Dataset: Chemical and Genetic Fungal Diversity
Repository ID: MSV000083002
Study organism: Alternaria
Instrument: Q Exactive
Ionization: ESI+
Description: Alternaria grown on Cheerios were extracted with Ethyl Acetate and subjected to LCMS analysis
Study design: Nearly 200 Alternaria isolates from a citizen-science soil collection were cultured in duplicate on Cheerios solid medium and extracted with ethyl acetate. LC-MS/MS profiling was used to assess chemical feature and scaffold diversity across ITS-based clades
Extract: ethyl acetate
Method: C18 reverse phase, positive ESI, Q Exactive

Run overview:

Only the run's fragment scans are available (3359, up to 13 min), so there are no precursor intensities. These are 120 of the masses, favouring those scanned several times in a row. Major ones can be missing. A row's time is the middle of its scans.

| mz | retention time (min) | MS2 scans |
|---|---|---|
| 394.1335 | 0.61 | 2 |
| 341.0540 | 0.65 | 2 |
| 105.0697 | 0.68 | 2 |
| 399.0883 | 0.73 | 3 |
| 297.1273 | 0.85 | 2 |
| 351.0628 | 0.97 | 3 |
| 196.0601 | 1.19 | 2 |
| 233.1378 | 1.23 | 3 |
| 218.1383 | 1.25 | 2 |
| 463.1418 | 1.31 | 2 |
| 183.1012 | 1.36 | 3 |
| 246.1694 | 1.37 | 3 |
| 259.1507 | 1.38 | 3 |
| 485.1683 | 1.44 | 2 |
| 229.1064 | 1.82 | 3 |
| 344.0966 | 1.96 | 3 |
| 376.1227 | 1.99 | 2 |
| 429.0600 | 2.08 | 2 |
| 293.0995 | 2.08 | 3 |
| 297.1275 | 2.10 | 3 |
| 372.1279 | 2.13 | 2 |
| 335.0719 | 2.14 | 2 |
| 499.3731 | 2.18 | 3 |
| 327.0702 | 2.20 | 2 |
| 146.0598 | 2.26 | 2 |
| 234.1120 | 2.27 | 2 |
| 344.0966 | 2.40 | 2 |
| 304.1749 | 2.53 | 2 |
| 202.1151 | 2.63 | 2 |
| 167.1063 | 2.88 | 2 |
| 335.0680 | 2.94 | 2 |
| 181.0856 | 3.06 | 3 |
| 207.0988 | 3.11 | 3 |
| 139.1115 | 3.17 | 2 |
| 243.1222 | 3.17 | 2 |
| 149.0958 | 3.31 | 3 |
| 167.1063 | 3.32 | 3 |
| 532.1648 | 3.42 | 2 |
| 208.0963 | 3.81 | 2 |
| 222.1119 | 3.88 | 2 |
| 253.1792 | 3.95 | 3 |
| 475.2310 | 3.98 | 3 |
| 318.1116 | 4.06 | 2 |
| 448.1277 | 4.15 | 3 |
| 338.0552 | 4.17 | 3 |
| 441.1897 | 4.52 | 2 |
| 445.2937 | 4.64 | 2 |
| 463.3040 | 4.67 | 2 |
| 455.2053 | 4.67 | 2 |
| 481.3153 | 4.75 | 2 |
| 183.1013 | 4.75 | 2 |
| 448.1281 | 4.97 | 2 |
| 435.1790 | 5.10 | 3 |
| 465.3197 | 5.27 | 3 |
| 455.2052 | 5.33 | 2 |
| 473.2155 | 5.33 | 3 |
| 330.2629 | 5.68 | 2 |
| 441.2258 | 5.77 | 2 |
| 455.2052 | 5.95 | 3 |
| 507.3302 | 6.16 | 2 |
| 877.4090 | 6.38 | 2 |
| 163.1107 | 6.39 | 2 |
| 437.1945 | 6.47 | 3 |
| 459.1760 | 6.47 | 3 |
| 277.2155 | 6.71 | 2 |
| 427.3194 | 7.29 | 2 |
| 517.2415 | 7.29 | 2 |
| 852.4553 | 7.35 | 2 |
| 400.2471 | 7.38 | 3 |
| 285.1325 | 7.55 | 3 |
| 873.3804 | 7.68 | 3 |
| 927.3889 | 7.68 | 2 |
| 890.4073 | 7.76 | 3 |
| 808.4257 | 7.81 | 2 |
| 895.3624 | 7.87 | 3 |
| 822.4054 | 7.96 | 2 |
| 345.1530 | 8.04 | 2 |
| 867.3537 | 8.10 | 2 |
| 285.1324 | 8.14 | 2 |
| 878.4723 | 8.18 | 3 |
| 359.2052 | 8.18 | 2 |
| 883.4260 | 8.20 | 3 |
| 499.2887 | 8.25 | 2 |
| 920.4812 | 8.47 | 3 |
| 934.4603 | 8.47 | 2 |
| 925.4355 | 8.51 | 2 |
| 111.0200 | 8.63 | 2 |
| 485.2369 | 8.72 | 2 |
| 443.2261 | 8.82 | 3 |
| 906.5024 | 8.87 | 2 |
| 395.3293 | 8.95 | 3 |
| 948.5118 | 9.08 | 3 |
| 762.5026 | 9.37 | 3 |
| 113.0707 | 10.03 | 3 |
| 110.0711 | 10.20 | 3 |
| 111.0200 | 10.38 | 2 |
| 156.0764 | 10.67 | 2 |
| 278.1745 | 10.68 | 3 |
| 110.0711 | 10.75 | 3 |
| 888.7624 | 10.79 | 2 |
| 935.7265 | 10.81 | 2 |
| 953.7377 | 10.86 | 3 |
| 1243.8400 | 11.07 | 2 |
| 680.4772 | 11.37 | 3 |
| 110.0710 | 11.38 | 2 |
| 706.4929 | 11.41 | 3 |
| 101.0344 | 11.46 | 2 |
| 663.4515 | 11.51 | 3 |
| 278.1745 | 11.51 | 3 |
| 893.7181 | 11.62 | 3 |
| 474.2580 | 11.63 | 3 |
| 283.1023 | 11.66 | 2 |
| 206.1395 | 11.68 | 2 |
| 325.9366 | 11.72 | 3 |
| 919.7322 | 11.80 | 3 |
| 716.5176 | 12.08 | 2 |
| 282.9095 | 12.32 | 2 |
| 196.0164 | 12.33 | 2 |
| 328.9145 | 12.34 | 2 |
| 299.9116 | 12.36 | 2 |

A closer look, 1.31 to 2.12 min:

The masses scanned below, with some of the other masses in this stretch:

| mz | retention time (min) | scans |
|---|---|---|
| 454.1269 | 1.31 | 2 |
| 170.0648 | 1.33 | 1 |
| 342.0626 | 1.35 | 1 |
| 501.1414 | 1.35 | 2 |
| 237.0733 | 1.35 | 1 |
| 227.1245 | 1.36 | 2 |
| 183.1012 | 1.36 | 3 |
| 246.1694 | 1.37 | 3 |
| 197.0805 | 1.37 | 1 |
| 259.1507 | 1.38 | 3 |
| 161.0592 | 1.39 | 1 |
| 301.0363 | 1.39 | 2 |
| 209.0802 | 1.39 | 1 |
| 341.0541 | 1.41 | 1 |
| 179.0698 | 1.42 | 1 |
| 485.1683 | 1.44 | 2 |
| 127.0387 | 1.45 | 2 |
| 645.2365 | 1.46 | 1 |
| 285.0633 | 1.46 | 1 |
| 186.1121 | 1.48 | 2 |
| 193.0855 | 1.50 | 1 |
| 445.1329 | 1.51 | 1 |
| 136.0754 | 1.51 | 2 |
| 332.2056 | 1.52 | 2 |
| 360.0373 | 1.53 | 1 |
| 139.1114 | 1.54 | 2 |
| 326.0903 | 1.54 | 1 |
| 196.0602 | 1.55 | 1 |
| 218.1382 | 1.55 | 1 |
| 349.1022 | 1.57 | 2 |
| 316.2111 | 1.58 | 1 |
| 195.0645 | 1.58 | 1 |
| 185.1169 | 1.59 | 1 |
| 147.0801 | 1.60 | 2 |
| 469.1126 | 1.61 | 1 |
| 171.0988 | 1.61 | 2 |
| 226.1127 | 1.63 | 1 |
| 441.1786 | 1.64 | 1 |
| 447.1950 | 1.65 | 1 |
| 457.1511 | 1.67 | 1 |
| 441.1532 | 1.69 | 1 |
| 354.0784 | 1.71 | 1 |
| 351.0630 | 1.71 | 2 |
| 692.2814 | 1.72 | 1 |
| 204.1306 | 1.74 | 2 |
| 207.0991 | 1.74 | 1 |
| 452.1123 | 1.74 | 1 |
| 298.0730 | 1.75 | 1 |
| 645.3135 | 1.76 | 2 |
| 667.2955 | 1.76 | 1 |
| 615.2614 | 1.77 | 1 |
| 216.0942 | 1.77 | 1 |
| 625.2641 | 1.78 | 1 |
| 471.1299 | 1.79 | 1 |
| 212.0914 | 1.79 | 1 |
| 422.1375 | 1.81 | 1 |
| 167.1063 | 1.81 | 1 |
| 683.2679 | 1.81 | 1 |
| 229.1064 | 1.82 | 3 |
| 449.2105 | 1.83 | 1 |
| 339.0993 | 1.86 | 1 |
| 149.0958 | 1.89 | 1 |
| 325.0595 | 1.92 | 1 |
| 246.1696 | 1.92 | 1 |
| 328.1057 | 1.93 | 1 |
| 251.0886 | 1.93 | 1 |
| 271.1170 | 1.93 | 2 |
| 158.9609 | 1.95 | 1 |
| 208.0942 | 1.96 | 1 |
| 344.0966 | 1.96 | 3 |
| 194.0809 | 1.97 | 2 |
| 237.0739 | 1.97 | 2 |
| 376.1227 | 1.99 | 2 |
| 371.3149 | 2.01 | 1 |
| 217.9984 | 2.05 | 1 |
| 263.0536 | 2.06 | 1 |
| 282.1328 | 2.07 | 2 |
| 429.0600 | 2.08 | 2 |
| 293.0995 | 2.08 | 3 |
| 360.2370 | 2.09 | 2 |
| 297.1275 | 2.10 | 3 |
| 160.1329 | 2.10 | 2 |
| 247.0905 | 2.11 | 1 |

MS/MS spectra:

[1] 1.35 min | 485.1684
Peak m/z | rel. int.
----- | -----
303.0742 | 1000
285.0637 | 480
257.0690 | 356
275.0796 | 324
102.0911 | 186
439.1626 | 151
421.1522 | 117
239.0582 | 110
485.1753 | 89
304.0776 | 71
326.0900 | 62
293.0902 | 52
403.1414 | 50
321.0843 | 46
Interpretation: Mass differences fit CH2O2 to 439.1626, CH2O2 + H2O to 421.1522. By mass alone: 102.0911 C5H12NO+. Candidate ion formulas, none certain: C20H29N4O8S+, score 0.24.

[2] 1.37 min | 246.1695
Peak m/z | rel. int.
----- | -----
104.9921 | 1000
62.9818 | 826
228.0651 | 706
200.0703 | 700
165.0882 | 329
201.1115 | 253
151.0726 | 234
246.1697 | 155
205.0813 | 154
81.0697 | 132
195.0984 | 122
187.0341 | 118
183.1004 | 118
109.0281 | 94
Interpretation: Tentative composition C12H24NO4+. Some main peaks are unassigned, so the spectrum may be mixed.

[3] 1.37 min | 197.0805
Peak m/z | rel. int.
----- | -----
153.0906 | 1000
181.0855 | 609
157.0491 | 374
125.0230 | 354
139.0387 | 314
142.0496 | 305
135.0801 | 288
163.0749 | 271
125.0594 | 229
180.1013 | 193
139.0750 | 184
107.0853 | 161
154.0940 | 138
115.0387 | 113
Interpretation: Composition C10H13O4+; not identified further. Estimated probability 0.99.
Peak assignments:
- 157.0491 = C7H9O4+
- 153.0906 = C9H13O2+
- 139.0750 = C8H11O2+
- 139.0387 = C7H7O3+
- 135.0801 = C9H11O+
- 125.0594 = C7H9O2+
- 125.0230 = C6H5O3+
- 115.0387 = C5H7O3+
- 107.0853 = C8H11+

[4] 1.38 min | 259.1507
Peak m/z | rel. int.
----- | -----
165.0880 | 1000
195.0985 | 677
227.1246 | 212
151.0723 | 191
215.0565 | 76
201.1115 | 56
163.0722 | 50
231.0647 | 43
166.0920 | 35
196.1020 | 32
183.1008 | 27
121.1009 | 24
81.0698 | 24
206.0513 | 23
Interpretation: C9H19N6O3+; most likely C9H18N6O3 as [M+H]+. No structure assigned. Estimated probability 0.96.
Possible structures for C9H18N6O3 [M+H]+ (probability):
- 0.45 COCNc1nc(NCOC)nc(NCOC)n1
- 0.24 COCNc1nc(N)nc(N(COC)COC)n1
- 0.31 other
Peak assignments:
- 227.1246 = C8H15N6O2+
- 195.0985 = C7H11N6O+
- 165.0880 = C6H9N6+
- 163.0722 = C6H7N6+

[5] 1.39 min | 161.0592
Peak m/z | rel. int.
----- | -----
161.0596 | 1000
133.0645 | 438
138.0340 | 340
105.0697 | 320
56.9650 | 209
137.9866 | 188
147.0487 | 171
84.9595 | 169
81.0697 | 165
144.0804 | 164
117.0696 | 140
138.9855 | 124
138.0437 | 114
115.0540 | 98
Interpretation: Tentative composition C10H9O2+.

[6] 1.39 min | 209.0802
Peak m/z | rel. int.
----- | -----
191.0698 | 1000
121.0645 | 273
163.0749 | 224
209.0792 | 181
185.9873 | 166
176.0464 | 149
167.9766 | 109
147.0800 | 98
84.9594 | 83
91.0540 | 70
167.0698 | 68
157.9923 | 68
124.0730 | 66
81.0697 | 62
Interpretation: C11H13O4+; most likely C11H12O4 as [M+H]+. No structure assigned. Estimated probability 0.97.
Peak assignments:
- 209.0792 = C11H13O4+ (precursor)
- 191.0698 = C11H11O3+
- 176.0464 = C10H8O3+•
- 167.0698 = C9H11O3+
- 163.0749 = C10H11O2+
- 147.0800 = C10H11O+
- 121.0645 = C8H9O+
- 91.0540 = C7H7+
- 81.0697 = C6H9+

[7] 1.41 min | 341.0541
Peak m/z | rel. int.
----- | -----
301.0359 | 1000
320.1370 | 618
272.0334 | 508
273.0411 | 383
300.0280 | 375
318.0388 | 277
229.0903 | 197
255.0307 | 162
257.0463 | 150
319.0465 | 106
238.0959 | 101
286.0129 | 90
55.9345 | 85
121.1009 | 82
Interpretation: Likely iron adduct ion: FeC13H19NO6+. Estimated probability 0.79.

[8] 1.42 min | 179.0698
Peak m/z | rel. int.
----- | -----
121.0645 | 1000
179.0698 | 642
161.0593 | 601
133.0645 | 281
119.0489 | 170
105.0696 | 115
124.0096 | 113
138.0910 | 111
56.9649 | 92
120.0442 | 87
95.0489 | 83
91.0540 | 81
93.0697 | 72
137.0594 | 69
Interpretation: Composition C10H11O3+; not identified further. Estimated probability 1.00.
Peak assignments:
- 179.0698 = C10H11O3+ (precursor)
- 161.0593 = C10H9O2+
- 137.0594 = C8H9O2+
- 133.0645 = C9H9O+
- 121.0645 = C8H9O+
- 119.0489 = C8H7O+
- 105.0696 = C8H9+
- 95.0489 = C6H7O+
- 93.0697 = C7H9+
- 91.0540 = C7H7+

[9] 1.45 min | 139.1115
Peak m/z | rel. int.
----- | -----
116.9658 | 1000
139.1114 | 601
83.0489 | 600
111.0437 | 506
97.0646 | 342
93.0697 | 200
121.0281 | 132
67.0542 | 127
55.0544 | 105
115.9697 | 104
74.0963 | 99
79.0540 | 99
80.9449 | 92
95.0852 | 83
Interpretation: Composition C9H15O+; not identified further.

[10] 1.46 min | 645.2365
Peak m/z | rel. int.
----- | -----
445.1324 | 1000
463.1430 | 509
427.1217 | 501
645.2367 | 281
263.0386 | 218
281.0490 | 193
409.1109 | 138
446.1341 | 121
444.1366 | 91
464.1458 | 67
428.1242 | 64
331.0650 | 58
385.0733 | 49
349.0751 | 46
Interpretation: Candidate ion formulas, none certain: C34H37N4O7S+, score 0.09.

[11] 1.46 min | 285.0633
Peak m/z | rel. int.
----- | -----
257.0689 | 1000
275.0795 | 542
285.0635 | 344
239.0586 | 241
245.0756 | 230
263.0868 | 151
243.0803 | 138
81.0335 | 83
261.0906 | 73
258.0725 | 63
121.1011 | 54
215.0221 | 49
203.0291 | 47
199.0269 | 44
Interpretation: Mass differences fit CO to 257.0689, CH2O2 to 239.0586. By mass alone: 121.1011 C9H13+, 81.0335 C5H5O+.

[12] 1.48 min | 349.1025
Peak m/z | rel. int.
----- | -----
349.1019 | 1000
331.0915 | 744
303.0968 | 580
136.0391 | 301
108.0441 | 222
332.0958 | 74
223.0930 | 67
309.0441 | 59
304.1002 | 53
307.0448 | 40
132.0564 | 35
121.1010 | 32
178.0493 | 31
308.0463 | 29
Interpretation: Composition C16H17N2O7+; not identified further. Estimated probability 0.99.
Peak assignments:
- 349.1019 = C16H17N2O7+ (precursor)
- 331.0915 = C16H15N2O6+
- 303.0968 = C15H15N2O5+
- 178.0493 = C9H8NO3+
- 136.0391 = C7H6NO2+
- 121.1010 = C9H13+
- 108.0441 = C6H6NO+

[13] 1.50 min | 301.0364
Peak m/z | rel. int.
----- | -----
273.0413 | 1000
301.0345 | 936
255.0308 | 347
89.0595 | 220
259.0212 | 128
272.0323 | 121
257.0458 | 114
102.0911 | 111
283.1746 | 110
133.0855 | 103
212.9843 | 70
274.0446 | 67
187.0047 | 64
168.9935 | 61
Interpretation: Mass differences fit CO to 273.0413, CO2 to 257.0458, CH2O2 to 255.0308. By mass alone: 89.0595 C4H9O2+.

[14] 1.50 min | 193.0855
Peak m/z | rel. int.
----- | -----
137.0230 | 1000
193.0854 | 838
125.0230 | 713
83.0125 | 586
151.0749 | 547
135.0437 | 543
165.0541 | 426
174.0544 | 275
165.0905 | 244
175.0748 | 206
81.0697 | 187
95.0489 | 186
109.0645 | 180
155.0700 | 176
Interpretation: Composition C11H13O3+; not identified further. Estimated probability 0.99.
Peak assignments:
- 193.0854 = C11H13O3+ (precursor)
- 175.0748 = C11H11O2+
- 165.0905 = C10H13O2+
- 165.0541 = C9H9O3+
- 155.0700 = C8H11O3+
- 151.0749 = C9H11O2+
- 137.0230 = C7H5O3+
- 135.0437 = C8H7O2+
- 125.0230 = C6H5O3+
- 109.0645 = C7H9O+
- 95.0489 = C6H7O+
- 83.0125 = C4H3O2+
- 81.0697 = C6H9+

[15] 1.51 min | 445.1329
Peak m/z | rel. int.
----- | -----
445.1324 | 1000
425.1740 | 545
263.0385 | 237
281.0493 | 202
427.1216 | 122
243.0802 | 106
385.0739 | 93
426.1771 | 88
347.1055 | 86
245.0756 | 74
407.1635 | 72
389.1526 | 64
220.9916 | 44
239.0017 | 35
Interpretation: Mass differences fit H2O to 427.1216.

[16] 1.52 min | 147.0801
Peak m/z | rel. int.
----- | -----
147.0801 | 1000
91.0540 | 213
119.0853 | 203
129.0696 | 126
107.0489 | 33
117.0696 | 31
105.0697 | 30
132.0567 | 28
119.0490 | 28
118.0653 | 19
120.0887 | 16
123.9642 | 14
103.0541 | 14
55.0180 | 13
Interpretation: Composition C10H11O+; not identified further. Estimated probability 1.00.
Peak assignments:
- 147.0801 = C10H11O+ (precursor)
- 132.0567 = C9H8O+•
- 129.0696 = C10H9+
- 119.0853 = C9H11+
- 119.0490 = C8H7O+
- 117.0696 = C9H9+
- 107.0489 = C7H7O+
- 105.0697 = C8H9+
- 103.0541 = C8H7+
- 91.0540 = C7H7+
- 55.0180 = C3H3O+

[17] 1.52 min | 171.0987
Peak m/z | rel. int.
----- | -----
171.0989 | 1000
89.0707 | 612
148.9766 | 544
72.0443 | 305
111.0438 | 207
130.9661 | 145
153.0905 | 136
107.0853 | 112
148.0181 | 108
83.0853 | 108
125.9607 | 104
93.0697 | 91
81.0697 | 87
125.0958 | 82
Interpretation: By mass alone: 111.0438 C6H7O2+.

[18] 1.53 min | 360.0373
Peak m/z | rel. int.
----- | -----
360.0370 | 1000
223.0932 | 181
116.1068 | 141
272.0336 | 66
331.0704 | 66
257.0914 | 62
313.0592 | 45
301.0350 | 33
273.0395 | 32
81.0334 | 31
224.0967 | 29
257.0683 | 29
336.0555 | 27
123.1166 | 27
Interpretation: By mass alone: 123.1166 C9H15+, 116.1068 C6H14NO+, 81.0334 C5H5O+.

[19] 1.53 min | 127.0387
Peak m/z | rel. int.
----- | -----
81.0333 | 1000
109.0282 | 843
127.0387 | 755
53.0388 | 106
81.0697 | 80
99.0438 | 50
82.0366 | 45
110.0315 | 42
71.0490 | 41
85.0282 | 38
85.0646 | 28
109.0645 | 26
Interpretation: Composition C6H7O3+; not identified further. Estimated probability 1.00.
Peak assignments:
- 127.0387 = C6H7O3+ (precursor)
- 109.0282 = C6H5O2+
- 99.0438 = C5H7O2+
- 81.0333 = C5H5O+
- 71.0490 = C4H7O+
- 53.0388 = C4H5+

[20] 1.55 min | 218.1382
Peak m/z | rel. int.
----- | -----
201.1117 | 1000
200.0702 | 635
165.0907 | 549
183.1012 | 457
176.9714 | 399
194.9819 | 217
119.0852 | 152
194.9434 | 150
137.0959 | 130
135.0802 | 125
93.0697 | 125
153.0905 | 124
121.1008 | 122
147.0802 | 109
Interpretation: Composition C10H20NO4+; not identified further. Estimated probability 0.99.
Peak assignments:
- 201.1117 = C10H17O4+
- 183.1012 = C10H15O3+
- 165.0907 = C10H13O2+
- 153.0905 = C9H13O2+
- 147.0802 = C10H11O+
- 137.0959 = C9H13O+
- 135.0802 = C9H11O+
- 121.1008 = C9H13+
- 119.0852 = C9H11+
- 93.0697 = C7H9+

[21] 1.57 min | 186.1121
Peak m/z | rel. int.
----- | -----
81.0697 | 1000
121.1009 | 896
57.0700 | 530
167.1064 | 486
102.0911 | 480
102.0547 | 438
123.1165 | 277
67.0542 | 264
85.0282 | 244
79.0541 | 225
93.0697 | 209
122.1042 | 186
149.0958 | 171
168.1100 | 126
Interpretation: C9H16NO3+; most likely C9H15NO3 as [M+H]+. No structure assigned. A better scan would help confirm this. Estimated probability 0.77.
Possible structures for C9H15NO3 [M+H]+ (probability):
- 0.06 CC(=O)CC(=O)NC(=O)CC(C)C (in silico)
- 0.05 2-methyl-N-(3-oxobutanoyl)butanamide, CCC(C)C(=O)NC(=O)CC(C)=O
- 0.04 N-(3-oxobutanoyl)pentanamide, CCCCC(=O)NC(=O)CC(C)=O
- 0.85 other
Peak assignments:
- 102.0911 = C5H12NO+
- 102.0547 = C4H8NO2+
- 93.0697 = C7H9+
- 85.0282 = C4H5O2+
- 81.0697 = C6H9+
- 79.0541 = C6H7+
- 67.0542 = C5H7+
- 57.0700 = C4H9+

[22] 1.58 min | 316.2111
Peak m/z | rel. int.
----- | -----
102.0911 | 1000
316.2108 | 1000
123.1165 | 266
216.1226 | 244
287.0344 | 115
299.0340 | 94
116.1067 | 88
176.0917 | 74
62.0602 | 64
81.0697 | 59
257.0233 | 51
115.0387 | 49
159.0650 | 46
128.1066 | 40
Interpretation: Tentatively COC(=O)CCC(=O)OCCN1C(C)(C)CC(O)CC1(C)C or a related isomer (C16H29NO5, [M+H]+). Estimated probability 0.52.
Possible structures for C16H29NO5 [M+H]+ (probability):
- 0.16 COC(=O)CCC(=O)OCCN1C(C)(C)CC(O)CC1(C)C
- 0.06 C=C(CC(=O)OC)OOCCN1C(C)(C)CC(O)CC1(C)C
- 0.05 COC(=O)CCC(=O)OCCN1C(C)(C)CCC(O)C1(C)C
- 0.03 COC(=O)CCC(=O)OC1CC(C)(C)N(CCO)C(C)(C)C1 (in silico)
- 0.70 other
Peak assignments:
- 316.2108 = C16H30NO5+ (precursor)
- 216.1226 = C10H18NO4+
- 176.0917 = C7H14NO4+
- 159.0650 = C7H11O4+
- 128.1066 = C7H14NO+
- 123.1165 = C9H15+
- 116.1067 = C6H14NO+
- 115.0387 = C5H7O3+
- 102.0911 = C5H12NO+
- 81.0697 = C6H9+
- 62.0602 = C2H8NO+

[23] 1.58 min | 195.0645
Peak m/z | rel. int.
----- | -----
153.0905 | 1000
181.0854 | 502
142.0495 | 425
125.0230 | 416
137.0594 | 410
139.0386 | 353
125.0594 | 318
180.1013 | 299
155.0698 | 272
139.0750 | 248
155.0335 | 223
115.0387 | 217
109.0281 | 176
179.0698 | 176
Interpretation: C10H11O4+; most likely C10H10O4 as [M+H]+. No structure assigned. Estimated probability 0.78.
Peak assignments:
- 155.0335 = C7H7O4+
- 139.0750 = C8H11O2+
- 139.0386 = C7H7O3+
- 137.0594 = C8H9O2+
- 125.0594 = C7H9O2+
- 125.0230 = C6H5O3+
- 115.0387 = C5H7O3+
- 109.0281 = C6H5O2+

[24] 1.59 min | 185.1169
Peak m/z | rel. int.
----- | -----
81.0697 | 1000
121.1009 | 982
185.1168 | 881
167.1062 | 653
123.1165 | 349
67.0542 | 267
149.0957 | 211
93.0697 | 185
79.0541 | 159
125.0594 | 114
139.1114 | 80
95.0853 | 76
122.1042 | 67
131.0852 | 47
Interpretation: Composition C10H17O3+; not identified further. Estimated probability 1.00.
Peak assignments:
- 185.1168 = C10H17O3+ (precursor)
- 167.1062 = C10H15O2+
- 149.0957 = C10H13O+
- 139.1114 = C9H15O+
- 131.0852 = C10H11+
- 125.0594 = C7H9O2+
- 123.1165 = C9H15+
- 121.1009 = C9H13+
- 95.0853 = C7H11+
- 93.0697 = C7H9+
- 81.0697 = C6H9+
- 79.0541 = C6H7+
- 67.0542 = C5H7+

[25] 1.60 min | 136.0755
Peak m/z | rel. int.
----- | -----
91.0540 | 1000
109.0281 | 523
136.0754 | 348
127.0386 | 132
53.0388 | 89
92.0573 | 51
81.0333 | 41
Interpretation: Composition C8H10NO+; not identified further. Estimated probability 1.00.
Peak assignments:
- 136.0754 = C8H10NO+ (precursor)
- 91.0540 = C7H7+
- 81.0333 = C5H5O+
- 53.0388 = C4H5+

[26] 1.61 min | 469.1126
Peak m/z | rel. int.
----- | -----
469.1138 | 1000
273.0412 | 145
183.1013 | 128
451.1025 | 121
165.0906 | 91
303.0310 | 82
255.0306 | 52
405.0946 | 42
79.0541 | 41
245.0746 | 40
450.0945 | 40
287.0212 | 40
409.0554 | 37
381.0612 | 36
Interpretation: Mass differences fit H2O to 451.1025. By mass alone: 79.0541 C6H7+.

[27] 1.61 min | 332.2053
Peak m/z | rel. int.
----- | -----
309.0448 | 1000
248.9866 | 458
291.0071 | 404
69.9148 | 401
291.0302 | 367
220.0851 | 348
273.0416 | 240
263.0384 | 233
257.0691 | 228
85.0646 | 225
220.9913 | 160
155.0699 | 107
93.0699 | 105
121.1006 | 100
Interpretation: Tentative composition C16H30NO6+. A better scan would help confirm this. Some main peaks are unassigned, so the spectrum may be mixed.

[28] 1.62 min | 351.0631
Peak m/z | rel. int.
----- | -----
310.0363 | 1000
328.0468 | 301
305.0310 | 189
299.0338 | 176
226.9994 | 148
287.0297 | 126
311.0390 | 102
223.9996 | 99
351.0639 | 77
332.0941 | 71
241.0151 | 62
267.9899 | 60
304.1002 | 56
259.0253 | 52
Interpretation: Likely iron adduct ion: FeC14H19N2O5+. Estimated probability 0.74.

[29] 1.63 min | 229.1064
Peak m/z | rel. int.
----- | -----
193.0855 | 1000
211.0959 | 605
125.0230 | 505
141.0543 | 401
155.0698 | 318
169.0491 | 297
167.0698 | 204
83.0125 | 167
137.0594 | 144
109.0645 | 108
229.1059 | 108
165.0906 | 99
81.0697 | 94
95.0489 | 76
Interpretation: Composition C11H17O5+; not identified further. Estimated probability 1.00.
Peak assignments:
- 229.1059 = C11H17O5+ (precursor)
- 211.0959 = C11H15O4+
- 193.0855 = C11H13O3+
- 169.0491 = C8H9O4+
- 167.0698 = C9H11O3+
- 165.0906 = C10H13O2+
- 155.0698 = C8H11O3+
- 141.0543 = C7H9O3+
- 137.0594 = C8H9O2+
- 125.0230 = C6H5O3+
- 109.0645 = C7H9O+
- 95.0489 = C6H7O+
- 83.0125 = C4H3O2+
- 81.0697 = C6H9+

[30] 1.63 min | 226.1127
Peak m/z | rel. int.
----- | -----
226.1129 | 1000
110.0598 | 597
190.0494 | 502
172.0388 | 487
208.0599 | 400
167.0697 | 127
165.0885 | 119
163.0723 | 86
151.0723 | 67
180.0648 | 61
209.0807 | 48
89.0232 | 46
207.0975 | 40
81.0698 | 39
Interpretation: No annotation.

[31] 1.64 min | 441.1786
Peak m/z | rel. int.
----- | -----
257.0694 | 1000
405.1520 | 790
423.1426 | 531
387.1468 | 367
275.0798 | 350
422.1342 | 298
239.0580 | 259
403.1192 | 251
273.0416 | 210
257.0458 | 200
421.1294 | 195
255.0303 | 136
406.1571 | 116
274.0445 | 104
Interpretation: Mass differences fit 3 H2O to 387.1468.

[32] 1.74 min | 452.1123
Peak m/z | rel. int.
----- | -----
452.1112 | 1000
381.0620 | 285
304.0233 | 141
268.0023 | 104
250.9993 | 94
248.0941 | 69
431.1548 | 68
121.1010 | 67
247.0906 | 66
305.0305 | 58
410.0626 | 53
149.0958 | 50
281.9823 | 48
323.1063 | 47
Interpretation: By mass alone: 149.0958 C10H13O+, 121.1010 C9H13+. Candidate ion formulas, none certain: C19H22N3O8S+, score 0.16.

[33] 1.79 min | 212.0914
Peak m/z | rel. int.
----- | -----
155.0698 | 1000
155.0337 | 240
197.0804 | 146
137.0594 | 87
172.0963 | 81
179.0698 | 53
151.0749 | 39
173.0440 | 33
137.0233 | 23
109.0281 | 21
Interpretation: Composition C10H14NO4+; not identified further. Estimated probability 0.98.
Peak assignments:
- 155.0698 = C8H11O3+
- 155.0337 = C7H7O4+
- 137.0594 = C8H9O2+

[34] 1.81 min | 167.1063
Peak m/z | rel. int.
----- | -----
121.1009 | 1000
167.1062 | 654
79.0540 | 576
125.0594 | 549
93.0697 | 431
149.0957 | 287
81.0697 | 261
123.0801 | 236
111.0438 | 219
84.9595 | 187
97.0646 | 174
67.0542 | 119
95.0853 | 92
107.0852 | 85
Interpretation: Composition C10H15O2+; not identified further. Estimated probability 1.00.
Peak assignments:
- 167.1062 = C10H15O2+ (precursor)
- 149.0957 = C10H13O+
- 125.0594 = C7H9O2+
- 123.0801 = C8H11O+
- 121.1009 = C9H13+
- 111.0438 = C6H7O2+
- 107.0852 = C8H11+
- 97.0646 = C6H9O+
- 95.0853 = C7H11+
- 93.0697 = C7H9+
- 81.0697 = C6H9+
- 79.0540 = C6H7+
- 67.0542 = C5H7+

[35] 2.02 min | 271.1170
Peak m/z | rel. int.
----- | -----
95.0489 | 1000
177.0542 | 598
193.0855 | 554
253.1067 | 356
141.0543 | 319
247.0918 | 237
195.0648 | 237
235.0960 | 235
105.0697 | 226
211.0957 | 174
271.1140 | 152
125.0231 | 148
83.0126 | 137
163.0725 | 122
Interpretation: C13H19O6+; most likely C13H18O6 as [M+H]+. No structure assigned. Estimated probability 0.98.
Possible structures for C13H18O6 [M+H]+ (probability):
- 0.12 CC(=O)CC(O)CC(O)Cc1cc(O)c(C)c(=O)o1 (in silico)
- 0.88 other
Peak assignments:
- 271.1140 = C13H19O6+ (precursor)
- 253.1067 = C13H17O5+
- 235.0960 = C13H15O4+
- 211.0957 = C11H15O4+
- 195.0648 = C10H11O4+
- 193.0855 = C11H13O3+
- 177.0542 = C10H9O3+
- 141.0543 = C7H9O3+
- 125.0231 = C6H5O3+
- 105.0697 = C8H9+
- 95.0489 = C6H7O+
- 83.0126 = C4H3O2+

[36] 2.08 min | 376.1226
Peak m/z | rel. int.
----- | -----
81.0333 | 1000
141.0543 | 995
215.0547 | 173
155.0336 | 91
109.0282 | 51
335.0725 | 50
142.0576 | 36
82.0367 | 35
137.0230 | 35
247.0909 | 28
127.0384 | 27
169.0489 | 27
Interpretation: C15H22NO10+; most likely C15H18O10 as [M+NH4]+. No structure assigned. Estimated probability 0.86.
Peak assignments:
- 215.0547 = C9H11O6+
- 155.0336 = C7H7O4+
- 141.0543 = C7H9O3+
- 109.0282 = C6H5O2+
- 81.0333 = C5H5O+

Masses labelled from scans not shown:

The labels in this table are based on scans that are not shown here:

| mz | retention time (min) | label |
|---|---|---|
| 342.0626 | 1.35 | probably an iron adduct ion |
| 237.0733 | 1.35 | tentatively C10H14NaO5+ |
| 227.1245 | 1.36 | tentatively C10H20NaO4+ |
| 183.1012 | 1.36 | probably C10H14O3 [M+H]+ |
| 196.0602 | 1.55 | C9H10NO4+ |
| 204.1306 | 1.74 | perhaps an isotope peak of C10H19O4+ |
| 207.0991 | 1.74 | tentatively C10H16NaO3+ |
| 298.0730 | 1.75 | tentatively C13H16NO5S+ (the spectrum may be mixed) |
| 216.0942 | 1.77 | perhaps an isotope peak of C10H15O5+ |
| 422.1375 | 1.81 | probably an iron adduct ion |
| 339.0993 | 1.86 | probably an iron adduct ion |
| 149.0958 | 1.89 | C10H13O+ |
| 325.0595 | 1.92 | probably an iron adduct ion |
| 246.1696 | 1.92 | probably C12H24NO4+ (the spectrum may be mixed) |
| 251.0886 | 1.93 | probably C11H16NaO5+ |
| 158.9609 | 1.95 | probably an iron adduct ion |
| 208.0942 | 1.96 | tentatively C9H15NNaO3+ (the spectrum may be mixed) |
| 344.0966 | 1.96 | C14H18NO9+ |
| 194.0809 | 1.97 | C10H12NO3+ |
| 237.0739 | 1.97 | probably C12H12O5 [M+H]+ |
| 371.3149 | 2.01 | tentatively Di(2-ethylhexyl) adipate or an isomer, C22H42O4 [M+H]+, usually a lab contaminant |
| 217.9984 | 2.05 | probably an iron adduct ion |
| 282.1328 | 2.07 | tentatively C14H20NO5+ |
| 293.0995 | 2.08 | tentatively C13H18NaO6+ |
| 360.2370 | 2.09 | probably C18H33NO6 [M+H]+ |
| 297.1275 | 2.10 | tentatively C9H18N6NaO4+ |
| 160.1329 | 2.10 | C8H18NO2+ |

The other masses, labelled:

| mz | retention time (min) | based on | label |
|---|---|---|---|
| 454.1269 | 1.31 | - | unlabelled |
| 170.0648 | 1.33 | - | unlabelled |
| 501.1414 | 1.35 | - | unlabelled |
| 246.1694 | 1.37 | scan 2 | tentatively C12H24NO4+ (the spectrum may be mixed) |
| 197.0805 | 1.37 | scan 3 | C10H13O4+ |
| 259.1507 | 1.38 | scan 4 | probably C9H18N6O3 [M+H]+ |
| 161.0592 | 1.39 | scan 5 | tentatively C10H9O2+ |
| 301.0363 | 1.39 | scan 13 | unlabelled |
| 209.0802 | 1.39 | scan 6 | probably C11H12O4 [M+H]+ |
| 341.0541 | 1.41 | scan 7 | probably an iron adduct ion |
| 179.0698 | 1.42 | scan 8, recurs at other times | C10H11O3+ (perhaps background, or a peak's tail) |
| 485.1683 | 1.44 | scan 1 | unlabelled |
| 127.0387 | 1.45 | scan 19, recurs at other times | C6H7O3+ (perhaps background, or a peak's tail) |
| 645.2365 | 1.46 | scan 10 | unlabelled |
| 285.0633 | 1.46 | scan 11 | unlabelled |
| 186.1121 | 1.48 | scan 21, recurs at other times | probably C9H15NO3 [M+H]+ (perhaps background, or a peak's tail) |
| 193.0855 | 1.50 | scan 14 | C11H13O3+ |
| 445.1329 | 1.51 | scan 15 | unlabelled |
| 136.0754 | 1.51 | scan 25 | C8H10NO+ |
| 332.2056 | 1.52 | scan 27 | tentatively C16H30NO6+ (the spectrum may be mixed) |
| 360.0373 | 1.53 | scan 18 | unlabelled |
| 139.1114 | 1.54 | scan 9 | probably C9H15O+ |
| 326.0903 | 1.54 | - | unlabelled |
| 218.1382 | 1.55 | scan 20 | C10H20NO4+ |
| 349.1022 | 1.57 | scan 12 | C16H17N2O7+ |
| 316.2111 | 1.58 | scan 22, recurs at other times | tentatively COC(=O)CCC(=O)OCCN1C(C)(C)CC(O)CC1(C)C or an isomer, C16H29NO5 [M+H]+, usually a lab contaminant (perhaps background, or a peak's tail) |
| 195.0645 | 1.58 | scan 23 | probably C10H10O4 [M+H]+ |
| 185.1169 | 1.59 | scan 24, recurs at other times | C10H17O3+ (perhaps background, or a peak's tail) |
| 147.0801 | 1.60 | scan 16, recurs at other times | C10H11O+ (perhaps background, or a peak's tail) |
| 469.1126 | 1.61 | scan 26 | unlabelled |
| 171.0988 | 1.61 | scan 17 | unlabelled |
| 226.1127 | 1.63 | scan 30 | unlabelled |
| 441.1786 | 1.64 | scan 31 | unlabelled |
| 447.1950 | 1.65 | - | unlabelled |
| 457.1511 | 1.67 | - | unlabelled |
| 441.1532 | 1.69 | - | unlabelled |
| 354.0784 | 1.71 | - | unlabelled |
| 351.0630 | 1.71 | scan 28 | probably an iron adduct ion |
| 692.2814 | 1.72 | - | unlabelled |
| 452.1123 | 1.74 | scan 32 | unlabelled |
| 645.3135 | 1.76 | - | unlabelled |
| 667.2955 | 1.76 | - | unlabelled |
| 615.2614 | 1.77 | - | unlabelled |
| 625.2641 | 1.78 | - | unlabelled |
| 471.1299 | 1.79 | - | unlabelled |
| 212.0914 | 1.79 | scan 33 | C10H14NO4+ |
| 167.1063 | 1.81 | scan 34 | C10H15O2+ |
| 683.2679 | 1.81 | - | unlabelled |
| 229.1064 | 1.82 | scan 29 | C11H17O5+ |
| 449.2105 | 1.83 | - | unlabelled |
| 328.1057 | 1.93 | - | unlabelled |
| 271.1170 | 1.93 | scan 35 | probably C13H18O6 [M+H]+ |
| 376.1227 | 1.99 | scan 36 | probably C15H18O10 [M+NH4]+ |
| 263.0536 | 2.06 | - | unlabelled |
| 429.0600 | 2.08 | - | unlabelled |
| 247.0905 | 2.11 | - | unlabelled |